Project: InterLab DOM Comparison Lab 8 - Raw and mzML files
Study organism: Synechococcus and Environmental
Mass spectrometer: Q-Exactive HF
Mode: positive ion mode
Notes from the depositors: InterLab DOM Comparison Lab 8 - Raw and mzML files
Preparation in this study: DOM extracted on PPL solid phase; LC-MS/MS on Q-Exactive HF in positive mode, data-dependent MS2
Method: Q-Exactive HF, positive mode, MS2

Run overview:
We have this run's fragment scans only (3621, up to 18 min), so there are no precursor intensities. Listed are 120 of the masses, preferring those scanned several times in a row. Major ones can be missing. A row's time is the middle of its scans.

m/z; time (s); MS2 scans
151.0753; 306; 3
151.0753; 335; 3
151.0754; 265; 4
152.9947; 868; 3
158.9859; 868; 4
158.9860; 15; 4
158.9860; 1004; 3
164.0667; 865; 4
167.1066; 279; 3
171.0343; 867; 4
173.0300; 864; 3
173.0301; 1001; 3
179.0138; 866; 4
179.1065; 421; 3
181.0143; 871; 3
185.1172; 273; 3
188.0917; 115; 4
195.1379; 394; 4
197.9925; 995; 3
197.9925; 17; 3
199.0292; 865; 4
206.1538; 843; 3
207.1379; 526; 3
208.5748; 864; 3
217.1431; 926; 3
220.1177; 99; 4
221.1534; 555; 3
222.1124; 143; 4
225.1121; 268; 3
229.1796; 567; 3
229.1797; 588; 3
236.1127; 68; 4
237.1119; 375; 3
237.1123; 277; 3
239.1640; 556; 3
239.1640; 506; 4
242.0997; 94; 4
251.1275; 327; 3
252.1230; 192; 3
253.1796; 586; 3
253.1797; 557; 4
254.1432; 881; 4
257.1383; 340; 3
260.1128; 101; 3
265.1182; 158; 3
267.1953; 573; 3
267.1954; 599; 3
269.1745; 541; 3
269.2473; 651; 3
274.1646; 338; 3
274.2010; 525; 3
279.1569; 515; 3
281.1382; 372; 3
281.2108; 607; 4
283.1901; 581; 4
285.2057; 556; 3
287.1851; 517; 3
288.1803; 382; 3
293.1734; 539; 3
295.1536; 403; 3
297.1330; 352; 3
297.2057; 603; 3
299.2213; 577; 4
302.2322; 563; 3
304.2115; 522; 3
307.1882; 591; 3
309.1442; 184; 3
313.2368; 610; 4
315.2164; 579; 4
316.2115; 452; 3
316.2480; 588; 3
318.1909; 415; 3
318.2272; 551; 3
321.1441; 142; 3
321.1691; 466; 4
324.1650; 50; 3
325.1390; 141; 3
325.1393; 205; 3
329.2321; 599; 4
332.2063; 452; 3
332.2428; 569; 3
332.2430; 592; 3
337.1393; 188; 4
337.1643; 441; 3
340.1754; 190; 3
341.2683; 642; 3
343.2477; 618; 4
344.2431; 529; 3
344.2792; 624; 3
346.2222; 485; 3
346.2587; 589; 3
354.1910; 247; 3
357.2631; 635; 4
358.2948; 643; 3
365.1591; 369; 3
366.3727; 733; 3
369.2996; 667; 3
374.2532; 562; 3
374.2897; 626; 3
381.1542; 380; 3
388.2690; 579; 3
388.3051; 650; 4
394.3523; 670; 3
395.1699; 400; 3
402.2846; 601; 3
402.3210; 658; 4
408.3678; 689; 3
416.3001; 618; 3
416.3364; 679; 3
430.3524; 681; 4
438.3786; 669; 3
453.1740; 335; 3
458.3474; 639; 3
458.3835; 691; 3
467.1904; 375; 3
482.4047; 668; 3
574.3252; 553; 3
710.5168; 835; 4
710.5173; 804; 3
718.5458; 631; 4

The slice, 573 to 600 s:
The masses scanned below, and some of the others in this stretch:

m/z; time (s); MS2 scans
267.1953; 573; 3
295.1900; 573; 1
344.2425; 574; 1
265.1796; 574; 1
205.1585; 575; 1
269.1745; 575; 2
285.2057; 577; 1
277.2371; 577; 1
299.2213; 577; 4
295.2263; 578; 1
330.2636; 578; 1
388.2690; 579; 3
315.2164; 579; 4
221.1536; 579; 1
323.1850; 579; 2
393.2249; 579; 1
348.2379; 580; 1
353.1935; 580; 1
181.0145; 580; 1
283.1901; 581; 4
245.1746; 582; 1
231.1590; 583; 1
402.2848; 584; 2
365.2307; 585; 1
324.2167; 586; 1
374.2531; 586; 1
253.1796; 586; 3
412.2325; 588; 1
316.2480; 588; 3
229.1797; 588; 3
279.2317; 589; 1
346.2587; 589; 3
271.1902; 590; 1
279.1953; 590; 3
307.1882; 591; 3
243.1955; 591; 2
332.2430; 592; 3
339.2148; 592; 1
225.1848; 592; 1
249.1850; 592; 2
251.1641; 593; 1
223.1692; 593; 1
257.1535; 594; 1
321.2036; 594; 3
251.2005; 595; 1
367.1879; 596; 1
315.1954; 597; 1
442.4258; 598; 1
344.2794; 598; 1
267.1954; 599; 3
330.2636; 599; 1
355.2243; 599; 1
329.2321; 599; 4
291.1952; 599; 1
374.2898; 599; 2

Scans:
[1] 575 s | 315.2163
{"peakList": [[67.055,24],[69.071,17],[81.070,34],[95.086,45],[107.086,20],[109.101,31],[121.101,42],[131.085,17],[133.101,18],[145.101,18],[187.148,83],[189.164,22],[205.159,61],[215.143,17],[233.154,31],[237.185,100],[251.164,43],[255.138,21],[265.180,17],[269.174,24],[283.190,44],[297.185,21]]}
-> Ion C17H31O5+, likely [M+H]+ of C17H30O5; structure open. Confidence 0.95.
Peak formulas, by exact mass:
- 67.055 = C5H7+
- 69.071 = C5H9+
- 81.070 = C6H9+
- 95.086 = C7H11+
- 107.086 = C8H11+
- 109.101 = C8H13+
- 121.101 = C9H13+
- 131.085 = C10H11+
- 133.101 = C10H13+
- 145.101 = C11H13+
- 187.148 = C14H19+
- 189.164 = C14H21+
- 205.159 = C14H21O+
- 215.143 = C15H19O+
- 233.154 = C15H21O2+
- 237.185 = C15H25O2+
- 251.164 = C15H23O3+
- 265.180 = C16H25O3+
- 269.174 = C15H25O4+
- 283.190 = C16H27O4+

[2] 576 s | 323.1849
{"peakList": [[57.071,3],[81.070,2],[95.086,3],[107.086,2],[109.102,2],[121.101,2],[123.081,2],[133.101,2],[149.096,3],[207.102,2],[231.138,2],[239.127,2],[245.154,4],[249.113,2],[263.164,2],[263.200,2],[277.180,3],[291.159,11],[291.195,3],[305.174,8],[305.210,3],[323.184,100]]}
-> Composition C18H27O5+; not identified further. Confidence 0.97.
Peak formulas, by exact mass:
- 57.071 = C4H9+
- 81.070 = C6H9+
- 95.086 = C7H11+
- 107.086 = C8H11+
- 109.102 = C8H13+
- 121.101 = C9H13+
- 123.081 = C8H11O+
- 133.101 = C10H13+
- 149.096 = C10H13O+
- 207.102 = C12H15O3+
- 231.138 = C15H19O2+
- 239.127 = C13H19O4+
- 245.154 = C16H21O2+
- 249.113 = C14H17O4+
- 263.164 = C16H23O3+
- 277.180 = C17H25O3+
- 291.159 = C17H23O4+
- 323.184 = C18H27O5+ (precursor)

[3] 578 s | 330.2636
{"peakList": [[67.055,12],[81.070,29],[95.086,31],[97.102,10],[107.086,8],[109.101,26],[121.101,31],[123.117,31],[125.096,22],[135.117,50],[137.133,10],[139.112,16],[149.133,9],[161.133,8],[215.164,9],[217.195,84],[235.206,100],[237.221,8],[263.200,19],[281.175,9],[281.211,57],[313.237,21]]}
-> Composition C18H36NO4+; not identified further. Confidence 1.00.
Peak formulas, by exact mass:
- 67.055 = C5H7+
- 81.070 = C6H9+
- 95.086 = C7H11+
- 97.102 = C7H13+
- 107.086 = C8H11+
- 109.101 = C8H13+
- 121.101 = C9H13+
- 123.117 = C9H15+
- 125.096 = C8H13O+
- 135.117 = C10H15+
- 137.133 = C10H17+
- 139.112 = C9H15O+
- 149.133 = C11H17+
- 161.133 = C12H17+
- 215.164 = C12H23O3+
- 217.195 = C16H25+
- 235.206 = C16H27O+
- 237.221 = C16H29O+
- 281.211 = C17H29O3+
- 313.237 = C18H33O4+

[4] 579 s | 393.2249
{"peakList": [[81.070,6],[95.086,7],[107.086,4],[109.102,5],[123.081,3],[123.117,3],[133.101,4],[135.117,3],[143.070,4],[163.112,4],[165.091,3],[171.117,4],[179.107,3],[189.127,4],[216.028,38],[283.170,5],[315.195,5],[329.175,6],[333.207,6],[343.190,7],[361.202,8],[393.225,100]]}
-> Composition C20H34NaO6+; not identified further. This ion alone may not settle the call.

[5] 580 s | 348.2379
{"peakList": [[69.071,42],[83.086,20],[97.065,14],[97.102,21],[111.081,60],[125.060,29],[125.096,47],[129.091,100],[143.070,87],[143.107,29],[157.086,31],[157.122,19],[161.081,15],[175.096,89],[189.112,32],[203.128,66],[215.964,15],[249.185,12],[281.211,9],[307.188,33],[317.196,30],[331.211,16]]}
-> Ion C17H34NO6+, likely [M+NH4]+ of C17H30O6; structure open. Confidence 0.74.
Peak formulas, by exact mass:
- 69.071 = C5H9+
- 83.086 = C6H11+
- 97.065 = C6H9O+
- 97.102 = C7H13+
- 111.081 = C7H11O+
- 125.060 = C7H9O2+
- 125.096 = C8H13O+
- 129.091 = C7H13O2+
- 143.070 = C7H11O3+
- 143.107 = C8H15O2+
- 157.086 = C8H13O3+
- 157.122 = C9H17O2+
- 161.081 = C7H13O4+
- 175.096 = C8H15O4+
- 189.112 = C9H17O4+
- 203.128 = C10H19O4+
- 249.185 = C16H25O2+
- 317.196 = C16H29O6+

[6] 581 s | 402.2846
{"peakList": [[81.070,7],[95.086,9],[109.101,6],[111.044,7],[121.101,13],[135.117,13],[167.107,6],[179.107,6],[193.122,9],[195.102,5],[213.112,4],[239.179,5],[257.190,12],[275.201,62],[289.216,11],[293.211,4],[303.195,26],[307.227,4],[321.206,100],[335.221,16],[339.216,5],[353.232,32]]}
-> Ion C21H40NO6+, likely [M+NH4]+ of C21H36O6; structure open. Confidence 0.99.
Peak formulas, by exact mass:
- 81.070 = C6H9+
- 95.086 = C7H11+
- 109.101 = C8H13+
- 111.044 = C6H7O2+
- 121.101 = C9H13+
- 135.117 = C10H15+
- 167.107 = C10H15O2+
- 179.107 = C11H15O2+
- 193.122 = C12H17O2+
- 195.102 = C11H15O3+
- 213.112 = C11H17O4+
- 257.190 = C18H25O+
- 275.201 = C18H27O2+
- 289.216 = C19H29O2+
- 293.211 = C18H29O3+
- 303.195 = C19H27O3+
- 307.227 = C19H31O3+
- 321.206 = C19H29O4+
- 335.221 = C20H31O4+
- 339.216 = C19H31O5+
- 353.232 = C20H33O5+

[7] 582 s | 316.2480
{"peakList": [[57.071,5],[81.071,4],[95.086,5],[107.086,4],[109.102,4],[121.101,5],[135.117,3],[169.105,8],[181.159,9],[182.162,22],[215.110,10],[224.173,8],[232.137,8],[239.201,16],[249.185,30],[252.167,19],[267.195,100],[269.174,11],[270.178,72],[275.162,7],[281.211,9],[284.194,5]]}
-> Ion C17H34NO4+, likely [M+NH4]+ of C17H30O4; structure open. A better scan would help confirm this. Confidence 0.86.
Peak formulas, by exact mass:
- 57.071 = C4H9+
- 81.071 = C6H9+
- 95.086 = C7H11+
- 121.101 = C9H13+
- 181.159 = C12H21O+
- 239.201 = C15H27O2+
- 249.185 = C16H25O2+
- 267.195 = C16H27O3+
- 281.211 = C17H29O3+

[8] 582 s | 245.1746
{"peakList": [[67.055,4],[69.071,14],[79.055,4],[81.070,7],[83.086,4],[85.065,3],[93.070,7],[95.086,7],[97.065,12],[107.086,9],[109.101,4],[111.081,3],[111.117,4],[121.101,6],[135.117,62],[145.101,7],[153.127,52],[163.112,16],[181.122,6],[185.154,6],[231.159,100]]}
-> Ion C13H25O4+, likely [M+H]+ of C13H24O4; structure open. Confidence 1.00. Class: Fatty Acyls.
Peak formulas, by exact mass:
- 67.055 = C5H7+
- 69.071 = C5H9+
- 81.070 = C6H9+
- 83.086 = C6H11+
- 93.070 = C7H9+
- 95.086 = C7H11+
- 97.065 = C6H9O+
- 107.086 = C8H11+
- 121.101 = C9H13+
- 135.117 = C10H15+
- 145.101 = C11H13+
- 153.127 = C10H17O+
- 163.112 = C11H15O+
- 181.122 = C11H17O2+
- 185.154 = C11H21O2+
- 231.159 = C12H23O4+
Candidates for C13H24O4 [M+H]+, with the chance of each:
- Dimethyl undecanedioate, COC(=O)CCCCCCCCCC(=O)OC, p=0.14
- 12-methoxy-12-oxododecanoic acid, COC(=O)CCCCCCCCCCC(=O)O, p=0.04
- other, p=0.82

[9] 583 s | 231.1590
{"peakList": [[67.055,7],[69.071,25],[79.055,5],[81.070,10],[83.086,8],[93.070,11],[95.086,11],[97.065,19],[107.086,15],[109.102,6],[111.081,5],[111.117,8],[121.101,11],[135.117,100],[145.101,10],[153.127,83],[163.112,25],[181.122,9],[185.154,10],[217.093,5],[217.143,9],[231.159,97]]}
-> Composition C12H23O4+; not identified further. Confidence 1.00.
Peak formulas, by exact mass:
- 67.055 = C5H7+
- 69.071 = C5H9+
- 79.055 = C6H7+
- 81.070 = C6H9+
- 83.086 = C6H11+
- 93.070 = C7H9+
- 95.086 = C7H11+
- 97.065 = C6H9O+
- 107.086 = C8H11+
- 109.102 = C8H13+
- 111.081 = C7H11O+
- 111.117 = C8H15+
- 121.101 = C9H13+
- 135.117 = C10H15+
- 145.101 = C11H13+
- 153.127 = C10H17O+
- 163.112 = C11H15O+
- 181.122 = C11H17O2+
- 185.154 = C11H21O2+
- 217.143 = C11H21O4+
- 231.159 = C12H23O4+ (precursor)

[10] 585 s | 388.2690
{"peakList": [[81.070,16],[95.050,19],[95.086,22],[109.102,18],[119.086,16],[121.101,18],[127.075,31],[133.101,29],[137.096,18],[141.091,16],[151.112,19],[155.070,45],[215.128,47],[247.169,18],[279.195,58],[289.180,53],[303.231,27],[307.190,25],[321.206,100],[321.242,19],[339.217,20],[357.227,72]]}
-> Ion C20H38NO6+, likely [M+NH4]+ of C20H34O6; structure open. Confidence 0.95.
Peak formulas, by exact mass:
- 81.070 = C6H9+
- 95.050 = C6H7O+
- 95.086 = C7H11+
- 109.102 = C8H13+
- 119.086 = C9H11+
- 121.101 = C9H13+
- 127.075 = C7H11O2+
- 133.101 = C10H13+
- 137.096 = C9H13O+
- 141.091 = C8H13O2+
- 151.112 = C10H15O+
- 155.070 = C8H11O3+
- 215.128 = C11H19O4+
- 279.195 = C17H27O3+
- 289.180 = C18H25O3+
- 307.190 = C18H27O4+
- 321.206 = C19H29O4+
- 339.217 = C19H31O5+
- 357.227 = C19H33O6+

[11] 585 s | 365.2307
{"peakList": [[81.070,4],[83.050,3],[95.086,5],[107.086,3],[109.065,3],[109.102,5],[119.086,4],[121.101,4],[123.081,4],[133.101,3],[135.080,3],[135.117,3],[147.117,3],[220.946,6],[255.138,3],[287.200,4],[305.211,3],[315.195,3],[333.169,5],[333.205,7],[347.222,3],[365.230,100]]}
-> Tentative composition C19H34NaO5+. This ion alone may not settle the call. Confidence 0.53.
Peak formulas, by exact mass:
- 81.070 = C6H9+
- 83.050 = C5H7O+
- 95.086 = C7H11+
- 107.086 = C8H11+
- 109.065 = C7H9O+
- 109.102 = C8H13+
- 119.086 = C9H11+
- 121.101 = C9H13+
- 123.081 = C8H11O+
- 133.101 = C10H13+
- 135.080 = C9H11O+
- 135.117 = C10H15+
- 147.117 = C11H15+
- 287.200 = C19H27O2+
- 333.205 = C18H30NaO4+
- 365.230 = C19H34NaO5+ (precursor)

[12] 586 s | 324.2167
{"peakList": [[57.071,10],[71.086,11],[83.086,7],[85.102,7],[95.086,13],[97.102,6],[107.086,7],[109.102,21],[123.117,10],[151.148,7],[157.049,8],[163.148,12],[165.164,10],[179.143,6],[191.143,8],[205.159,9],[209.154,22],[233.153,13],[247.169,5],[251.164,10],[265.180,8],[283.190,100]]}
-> Composition C18H30NO4+; not identified further. Confidence 0.92.
Peak formulas, by exact mass:
- 57.071 = C4H9+
- 71.086 = C5H11+
- 83.086 = C6H11+
- 85.102 = C6H13+
- 95.086 = C7H11+
- 97.102 = C7H13+
- 107.086 = C8H11+
- 109.102 = C8H13+
- 123.117 = C9H15+
- 151.148 = C11H19+
- 157.049 = C7H9O4+
- 163.148 = C12H19+
- 165.164 = C12H21+
- 179.143 = C12H19O+
- 191.143 = C13H19O+
- 205.159 = C14H21O+
- 209.154 = C13H21O2+
- 233.153 = C15H21O2+
- 247.169 = C16H23O2+
- 251.164 = C15H23O3+
- 265.180 = C16H25O3+
- 283.190 = C16H27O4+

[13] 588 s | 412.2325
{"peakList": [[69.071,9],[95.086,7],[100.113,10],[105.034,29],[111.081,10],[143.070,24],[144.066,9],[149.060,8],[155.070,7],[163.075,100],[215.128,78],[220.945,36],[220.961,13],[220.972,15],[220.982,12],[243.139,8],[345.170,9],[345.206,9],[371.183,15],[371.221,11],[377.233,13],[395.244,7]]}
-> Ion C21H34NO7+, likely [M+NH4]+ of C21H30O7; structure open. A better scan would help confirm this. Confidence 0.78.
Peak formulas, by exact mass:
- 69.071 = C5H9+
- 95.086 = C7H11+
- 105.034 = C7H5O+
- 111.081 = C7H11O+
- 143.070 = C7H11O3+
- 149.060 = C9H9O2+
- 155.070 = C8H11O3+
- 163.075 = C10H11O2+
- 215.128 = C11H19O4+
- 345.170 = C20H25O5+

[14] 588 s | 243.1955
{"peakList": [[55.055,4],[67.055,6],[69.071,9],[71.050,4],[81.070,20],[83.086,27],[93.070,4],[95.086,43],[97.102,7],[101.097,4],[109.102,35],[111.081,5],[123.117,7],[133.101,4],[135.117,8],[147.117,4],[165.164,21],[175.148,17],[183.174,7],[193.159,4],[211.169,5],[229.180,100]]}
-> Ion C14H27O3+, likely [M+H]+ of C14H26O3; structure open. Confidence 0.99.
Peak formulas, by exact mass:
- 67.055 = C5H7+
- 69.071 = C5H9+
- 81.070 = C6H9+
- 83.086 = C6H11+
- 93.070 = C7H9+
- 95.086 = C7H11+
- 97.102 = C7H13+
- 109.102 = C8H13+
- 111.081 = C7H11O+
- 123.117 = C9H15+
- 147.117 = C11H15+
- 165.164 = C12H21+
- 175.148 = C13H19+
- 183.174 = C12H23O+
- 193.159 = C13H21O+
- 211.169 = C13H23O2+
- 229.180 = C13H25O3+
Candidates for C14H26O3 [M+H]+, with the chance of each:
- methyl 11-oxotridecanoate, CCC(=O)CCCCCCCCCC(=O)OC, p=0.14
- other, p=0.86

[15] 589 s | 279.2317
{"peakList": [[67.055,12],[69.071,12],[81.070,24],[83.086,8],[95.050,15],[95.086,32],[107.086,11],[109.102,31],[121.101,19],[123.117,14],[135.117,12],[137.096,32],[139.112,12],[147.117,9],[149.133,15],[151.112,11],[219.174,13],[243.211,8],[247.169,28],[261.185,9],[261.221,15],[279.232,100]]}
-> Composition C18H31O2+; not identified further. Confidence 1.00.
Peak formulas, by exact mass:
- 67.055 = C5H7+
- 69.071 = C5H9+
- 81.070 = C6H9+
- 83.086 = C6H11+
- 95.050 = C6H7O+
- 95.086 = C7H11+
- 107.086 = C8H11+
- 109.102 = C8H13+
- 121.101 = C9H13+
- 123.117 = C9H15+
- 135.117 = C10H15+
- 137.096 = C9H13O+
- 139.112 = C9H15O+
- 147.117 = C11H15+
- 149.133 = C11H17+
- 151.112 = C10H15O+
- 219.174 = C15H23O+
- 243.211 = C18H27+
- 261.221 = C18H29O+
- 279.232 = C18H31O2+ (precursor)

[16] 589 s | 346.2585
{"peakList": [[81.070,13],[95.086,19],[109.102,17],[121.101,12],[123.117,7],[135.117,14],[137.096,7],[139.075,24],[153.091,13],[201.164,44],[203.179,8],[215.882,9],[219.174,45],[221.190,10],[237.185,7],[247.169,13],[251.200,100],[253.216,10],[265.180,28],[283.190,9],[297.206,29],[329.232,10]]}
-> Composition C18H36NO5+; not identified further. Confidence 1.00.
Peak formulas, by exact mass:
- 81.070 = C6H9+
- 95.086 = C7H11+
- 109.102 = C8H13+
- 121.101 = C9H13+
- 123.117 = C9H15+
- 135.117 = C10H15+
- 137.096 = C9H13O+
- 139.075 = C8H11O2+
- 153.091 = C9H13O2+
- 201.164 = C15H21+
- 203.179 = C15H23+
- 219.174 = C15H23O+
- 221.190 = C15H25O+
- 237.185 = C15H25O2+
- 247.169 = C16H23O2+
- 251.200 = C16H27O2+
- 253.216 = C16H29O2+
- 265.180 = C16H25O3+
- 283.190 = C16H27O4+
- 297.206 = C17H29O4+
- 329.232 = C18H33O5+

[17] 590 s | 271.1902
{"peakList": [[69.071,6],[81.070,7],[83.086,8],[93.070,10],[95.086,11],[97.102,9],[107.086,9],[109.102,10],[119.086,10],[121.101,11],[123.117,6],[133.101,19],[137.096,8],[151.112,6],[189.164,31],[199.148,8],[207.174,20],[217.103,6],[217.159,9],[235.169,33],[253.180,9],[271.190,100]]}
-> Ion C15H27O4+, likely [M+H]+ of C15H26O4; structure open. Confidence 0.86. Class: Fatty Acyls.
Peak formulas, by exact mass:
- 69.071 = C5H9+
- 81.070 = C6H9+
- 83.086 = C6H11+
- 93.070 = C7H9+
- 95.086 = C7H11+
- 97.102 = C7H13+
- 107.086 = C8H11+
- 109.102 = C8H13+
- 119.086 = C9H11+
- 121.101 = C9H13+
- 123.117 = C9H15+
- 133.101 = C10H13+
- 137.096 = C9H13O+
- 151.112 = C10H15O+
- 189.164 = C14H21+
- 199.148 = C15H19+
- 207.174 = C14H23O+
- 217.159 = C15H21O+
- 235.169 = C15H23O2+
- 253.180 = C15H25O3+
- 271.190 = C15H27O4+ (precursor)

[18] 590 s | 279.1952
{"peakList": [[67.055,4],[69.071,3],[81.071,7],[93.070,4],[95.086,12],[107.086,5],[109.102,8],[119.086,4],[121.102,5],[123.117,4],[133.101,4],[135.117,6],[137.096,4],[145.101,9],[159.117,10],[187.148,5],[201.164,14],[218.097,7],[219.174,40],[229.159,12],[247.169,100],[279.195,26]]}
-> Composition C17H27O3+; not identified further. Confidence 1.00.
Peak formulas, by exact mass:
- 81.071 = C6H9+
- 95.086 = C7H11+
- 107.086 = C8H11+
- 109.102 = C8H13+
- 119.086 = C9H11+
- 121.102 = C9H13+
- 123.117 = C9H15+
- 135.117 = C10H15+
- 145.101 = C11H13+
- 159.117 = C12H15+
- 187.148 = C14H19+
- 201.164 = C15H21+
- 219.174 = C15H23O+
- 229.159 = C16H21O+
- 247.169 = C16H23O2+
- 279.195 = C17H27O3+ (precursor)

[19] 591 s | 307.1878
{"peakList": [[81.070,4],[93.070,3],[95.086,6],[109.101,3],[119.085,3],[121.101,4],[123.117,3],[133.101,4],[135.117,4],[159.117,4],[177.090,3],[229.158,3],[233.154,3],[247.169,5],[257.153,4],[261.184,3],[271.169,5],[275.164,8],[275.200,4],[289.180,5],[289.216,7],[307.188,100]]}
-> Ion C16H28NaO4+, likely [M+Na]+ of C16H28O4; structure open. A better scan would help confirm this. Confidence 0.82.
Peak formulas, by exact mass:
- 81.070 = C6H9+
- 93.070 = C7H9+
- 95.086 = C7H11+
- 109.101 = C8H13+
- 119.085 = C9H11+
- 121.101 = C9H13+
- 123.117 = C9H15+
- 133.101 = C10H13+
- 135.117 = C10H15+
- 159.117 = C12H15+
- 229.158 = C16H21O+
- 233.154 = C15H21O2+
- 247.169 = C16H23O2+
- 307.188 = C16H28NaO4+ (precursor)

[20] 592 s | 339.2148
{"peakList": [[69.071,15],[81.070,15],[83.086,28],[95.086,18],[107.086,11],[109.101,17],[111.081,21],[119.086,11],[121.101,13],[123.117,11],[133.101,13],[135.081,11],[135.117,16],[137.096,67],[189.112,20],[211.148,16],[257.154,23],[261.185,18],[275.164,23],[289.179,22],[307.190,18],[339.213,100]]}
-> Mass differences fit CH4O to 307.190. By mass alone: 137.096 C9H13O+, 135.117 C10H15+, 135.081 C9H11O+, 133.101 C10H13+, 123.117 C9H15+, 121.101 C9H13+, 119.086 C9H11+, 111.081 C7H11O+, 109.101 C8H13+, 107.086 C8H11+, 95.086 C7H11+, 83.086 C6H11+, 81.070 C6H9+.

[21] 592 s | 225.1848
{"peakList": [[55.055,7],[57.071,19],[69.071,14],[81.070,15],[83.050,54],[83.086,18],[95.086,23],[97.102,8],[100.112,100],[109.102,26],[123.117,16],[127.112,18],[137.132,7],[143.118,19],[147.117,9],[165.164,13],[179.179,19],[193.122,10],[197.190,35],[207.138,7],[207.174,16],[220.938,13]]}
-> Composition C14H25O2+; not identified further. Confidence 0.98.
Peak formulas, by exact mass:
- 55.055 = C4H7+
- 57.071 = C4H9+
- 69.071 = C5H9+
- 81.070 = C6H9+
- 83.050 = C5H7O+
- 83.086 = C6H11+
- 95.086 = C7H11+
- 97.102 = C7H13+
- 109.102 = C8H13+
- 123.117 = C9H15+
- 127.112 = C8H15O+
- 137.132 = C10H17+
- 147.117 = C11H15+
- 165.164 = C12H21+
- 179.179 = C13H23+
- 197.190 = C13H25O+
- 207.174 = C14H23O+

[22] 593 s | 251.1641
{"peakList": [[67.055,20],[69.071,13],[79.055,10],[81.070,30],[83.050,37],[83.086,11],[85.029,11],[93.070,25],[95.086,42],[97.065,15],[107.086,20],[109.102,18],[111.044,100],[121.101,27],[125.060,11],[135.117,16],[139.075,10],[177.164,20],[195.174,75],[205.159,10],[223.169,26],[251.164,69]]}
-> Composition C15H23O3+; not identified further. Confidence 1.00.
Peak formulas, by exact mass:
- 67.055 = C5H7+
- 69.071 = C5H9+
- 79.055 = C6H7+
- 81.070 = C6H9+
- 83.050 = C5H7O+
- 83.086 = C6H11+
- 85.029 = C4H5O2+
- 93.070 = C7H9+
- 95.086 = C7H11+
- 97.065 = C6H9O+
- 107.086 = C8H11+
- 109.102 = C8H13+
- 111.044 = C6H7O2+
- 121.101 = C9H13+
- 125.060 = C7H9O2+
- 135.117 = C10H15+
- 139.075 = C8H11O2+
- 177.164 = C13H21+
- 195.174 = C13H23O+
- 205.159 = C14H21O+
- 223.169 = C14H23O2+
- 251.164 = C15H23O3+ (precursor)

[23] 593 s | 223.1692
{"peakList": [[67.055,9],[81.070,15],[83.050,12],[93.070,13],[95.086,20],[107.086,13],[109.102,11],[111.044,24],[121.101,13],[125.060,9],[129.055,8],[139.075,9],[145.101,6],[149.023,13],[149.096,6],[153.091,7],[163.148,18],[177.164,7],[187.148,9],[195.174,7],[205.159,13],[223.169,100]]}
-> Composition C14H23O2+; not identified further. Confidence 1.00.
Peak formulas, by exact mass:
- 67.055 = C5H7+
- 81.070 = C6H9+
- 83.050 = C5H7O+
- 93.070 = C7H9+
- 95.086 = C7H11+
- 107.086 = C8H11+
- 109.102 = C8H13+
- 111.044 = C6H7O2+
- 121.101 = C9H13+
- 125.060 = C7H9O2+
- 139.075 = C8H11O2+
- 145.101 = C11H13+
- 149.096 = C10H13O+
- 153.091 = C9H13O2+
- 163.148 = C12H19+
- 177.164 = C13H21+
- 187.148 = C14H19+
- 195.174 = C13H23O+
- 205.159 = C14H21O+
- 223.169 = C14H23O2+ (precursor)

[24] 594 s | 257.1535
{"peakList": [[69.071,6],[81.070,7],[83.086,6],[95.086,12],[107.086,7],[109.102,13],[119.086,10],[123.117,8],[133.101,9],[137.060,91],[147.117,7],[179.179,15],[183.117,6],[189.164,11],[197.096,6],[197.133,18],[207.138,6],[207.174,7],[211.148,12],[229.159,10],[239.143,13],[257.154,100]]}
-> Composition C17H21O2+; not identified further. Confidence 0.99.
Peak formulas, by exact mass:
- 69.071 = C5H9+
- 81.070 = C6H9+
- 83.086 = C6H11+
- 95.086 = C7H11+
- 107.086 = C8H11+
- 109.102 = C8H13+
- 119.086 = C9H11+
- 123.117 = C9H15+
- 133.101 = C10H13+
- 137.060 = C8H9O2+
- 147.117 = C11H15+
- 183.117 = C14H15+
- 197.096 = C14H13O+
- 197.133 = C15H17+
- 207.138 = C13H19O2+
- 211.148 = C16H19+
- 229.159 = C16H21O+
- 239.143 = C17H19O+
- 257.154 = C17H21O2+ (precursor)

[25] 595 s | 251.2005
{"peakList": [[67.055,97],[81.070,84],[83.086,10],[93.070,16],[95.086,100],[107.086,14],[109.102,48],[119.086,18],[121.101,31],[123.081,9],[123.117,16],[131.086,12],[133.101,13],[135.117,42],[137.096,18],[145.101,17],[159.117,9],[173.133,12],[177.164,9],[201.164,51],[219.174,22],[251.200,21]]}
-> Composition C16H27O2+; not identified further. Confidence 1.00. Class: Fatty Acyls.
Peak formulas, by exact mass:
- 67.055 = C5H7+
- 81.070 = C6H9+
- 83.086 = C6H11+
- 93.070 = C7H9+
- 95.086 = C7H11+
- 107.086 = C8H11+
- 109.102 = C8H13+
- 119.086 = C9H11+
- 121.101 = C9H13+
- 123.081 = C8H11O+
- 123.117 = C9H15+
- 131.086 = C10H11+
- 133.101 = C10H13+
- 135.117 = C10H15+
- 137.096 = C9H13O+
- 173.133 = C13H17+
- 177.164 = C13H21+
- 201.164 = C15H21+
- 219.174 = C15H23O+
- 251.200 = C16H27O2+ (precursor)

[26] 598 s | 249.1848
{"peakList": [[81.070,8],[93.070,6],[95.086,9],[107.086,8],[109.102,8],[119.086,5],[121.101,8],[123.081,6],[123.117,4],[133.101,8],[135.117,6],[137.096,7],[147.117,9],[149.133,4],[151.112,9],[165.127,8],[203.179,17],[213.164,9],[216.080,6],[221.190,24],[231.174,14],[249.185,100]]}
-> Composition C16H25O2+; not identified further. Confidence 1.00.
Peak formulas, by exact mass:
- 81.070 = C6H9+
- 93.070 = C7H9+
- 95.086 = C7H11+
- 107.086 = C8H11+
- 109.102 = C8H13+
- 119.086 = C9H11+
- 121.101 = C9H13+
- 123.081 = C8H11O+
- 123.117 = C9H15+
- 133.101 = C10H13+
- 135.117 = C10H15+
- 137.096 = C9H13O+
- 147.117 = C11H15+
- 149.133 = C11H17+
- 151.112 = C10H15O+
- 165.127 = C11H17O+
- 203.179 = C15H23+
- 213.164 = C16H21+
- 221.190 = C15H25O+
- 231.174 = C16H23O+
- 249.185 = C16H25O2+ (precursor)

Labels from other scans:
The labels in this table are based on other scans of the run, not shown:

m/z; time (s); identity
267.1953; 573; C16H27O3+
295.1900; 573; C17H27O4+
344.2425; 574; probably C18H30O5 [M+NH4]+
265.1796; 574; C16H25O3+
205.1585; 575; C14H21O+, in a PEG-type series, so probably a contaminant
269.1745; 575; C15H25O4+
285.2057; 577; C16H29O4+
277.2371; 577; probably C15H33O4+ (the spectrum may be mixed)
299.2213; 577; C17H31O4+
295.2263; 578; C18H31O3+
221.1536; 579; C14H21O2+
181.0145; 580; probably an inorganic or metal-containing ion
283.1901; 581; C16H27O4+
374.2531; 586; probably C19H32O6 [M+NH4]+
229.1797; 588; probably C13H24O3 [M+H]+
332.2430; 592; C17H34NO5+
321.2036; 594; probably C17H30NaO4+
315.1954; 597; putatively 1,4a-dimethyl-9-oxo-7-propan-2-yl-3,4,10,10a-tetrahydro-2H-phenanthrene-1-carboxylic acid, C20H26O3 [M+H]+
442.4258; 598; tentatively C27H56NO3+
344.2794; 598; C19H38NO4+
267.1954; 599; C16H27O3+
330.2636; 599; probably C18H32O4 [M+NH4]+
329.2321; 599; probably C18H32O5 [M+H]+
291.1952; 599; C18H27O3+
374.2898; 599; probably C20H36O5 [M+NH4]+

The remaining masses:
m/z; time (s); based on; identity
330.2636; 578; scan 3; C18H36NO4+
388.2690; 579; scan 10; probably C20H34O6 [M+NH4]+
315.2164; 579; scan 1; probably C17H30O5 [M+H]+
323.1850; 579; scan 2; C18H27O5+
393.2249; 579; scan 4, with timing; probably [M+Na]+ of the molecule that gives 388.2690 (C20H34O6)
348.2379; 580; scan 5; probably C17H30O6 [M+NH4]+
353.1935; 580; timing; probably [M+Na]+ of the molecule that gives 348.2379 (C17H30O6)
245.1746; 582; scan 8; probably C13H24O4 [M+H]+
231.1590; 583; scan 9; C12H23O4+
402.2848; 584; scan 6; probably C21H36O6 [M+NH4]+
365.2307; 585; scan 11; tentatively C19H34NaO5+
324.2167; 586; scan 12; C18H30NO4+
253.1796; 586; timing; probably [M+H-H2O]+ of the molecule that gives 271.1902 (C15H26O4)
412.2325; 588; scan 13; probably C21H30O7 [M+NH4]+
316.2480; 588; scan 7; probably C17H30O4 [M+NH4]+
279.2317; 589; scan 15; C18H31O2+
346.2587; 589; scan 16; C18H36NO5+
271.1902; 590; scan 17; probably C15H26O4 [M+H]+
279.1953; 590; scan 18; C17H27O3+
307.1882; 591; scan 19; probably C16H28O4 [M+Na]+
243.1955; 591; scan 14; probably C14H26O3 [M+H]+
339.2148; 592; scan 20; unassigned
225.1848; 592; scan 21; C14H25O2+
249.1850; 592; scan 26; C16H25O2+, in a PEG-type series, so probably a contaminant
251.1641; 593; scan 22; C15H23O3+
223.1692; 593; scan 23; C14H23O2+
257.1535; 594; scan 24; C17H21O2+
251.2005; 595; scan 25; C16H27O2+
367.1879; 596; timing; probably [M+K]+ of the molecule that gives 329.2321 (C18H32O5)
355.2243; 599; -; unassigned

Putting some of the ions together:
- At 579 s, 2 masses probably come from one molecule, C20H34O6: 388.2690 [M+NH4]+ and 393.2249 [M+Na]+.
- At 580 s, 2 masses probably come from one molecule, C17H30O6: 348.2379 [M+NH4]+ and 353.1935 [M+Na]+.
- At 590 s, 2 masses probably come from one molecule, C15H26O4: 271.1902 [M+H]+ and 253.1796 [M+H-H2O]+.
- At 599 s, 2 masses probably come from one molecule, C18H32O5: 329.2321 [M+H]+ and 367.1879 [M+K]+.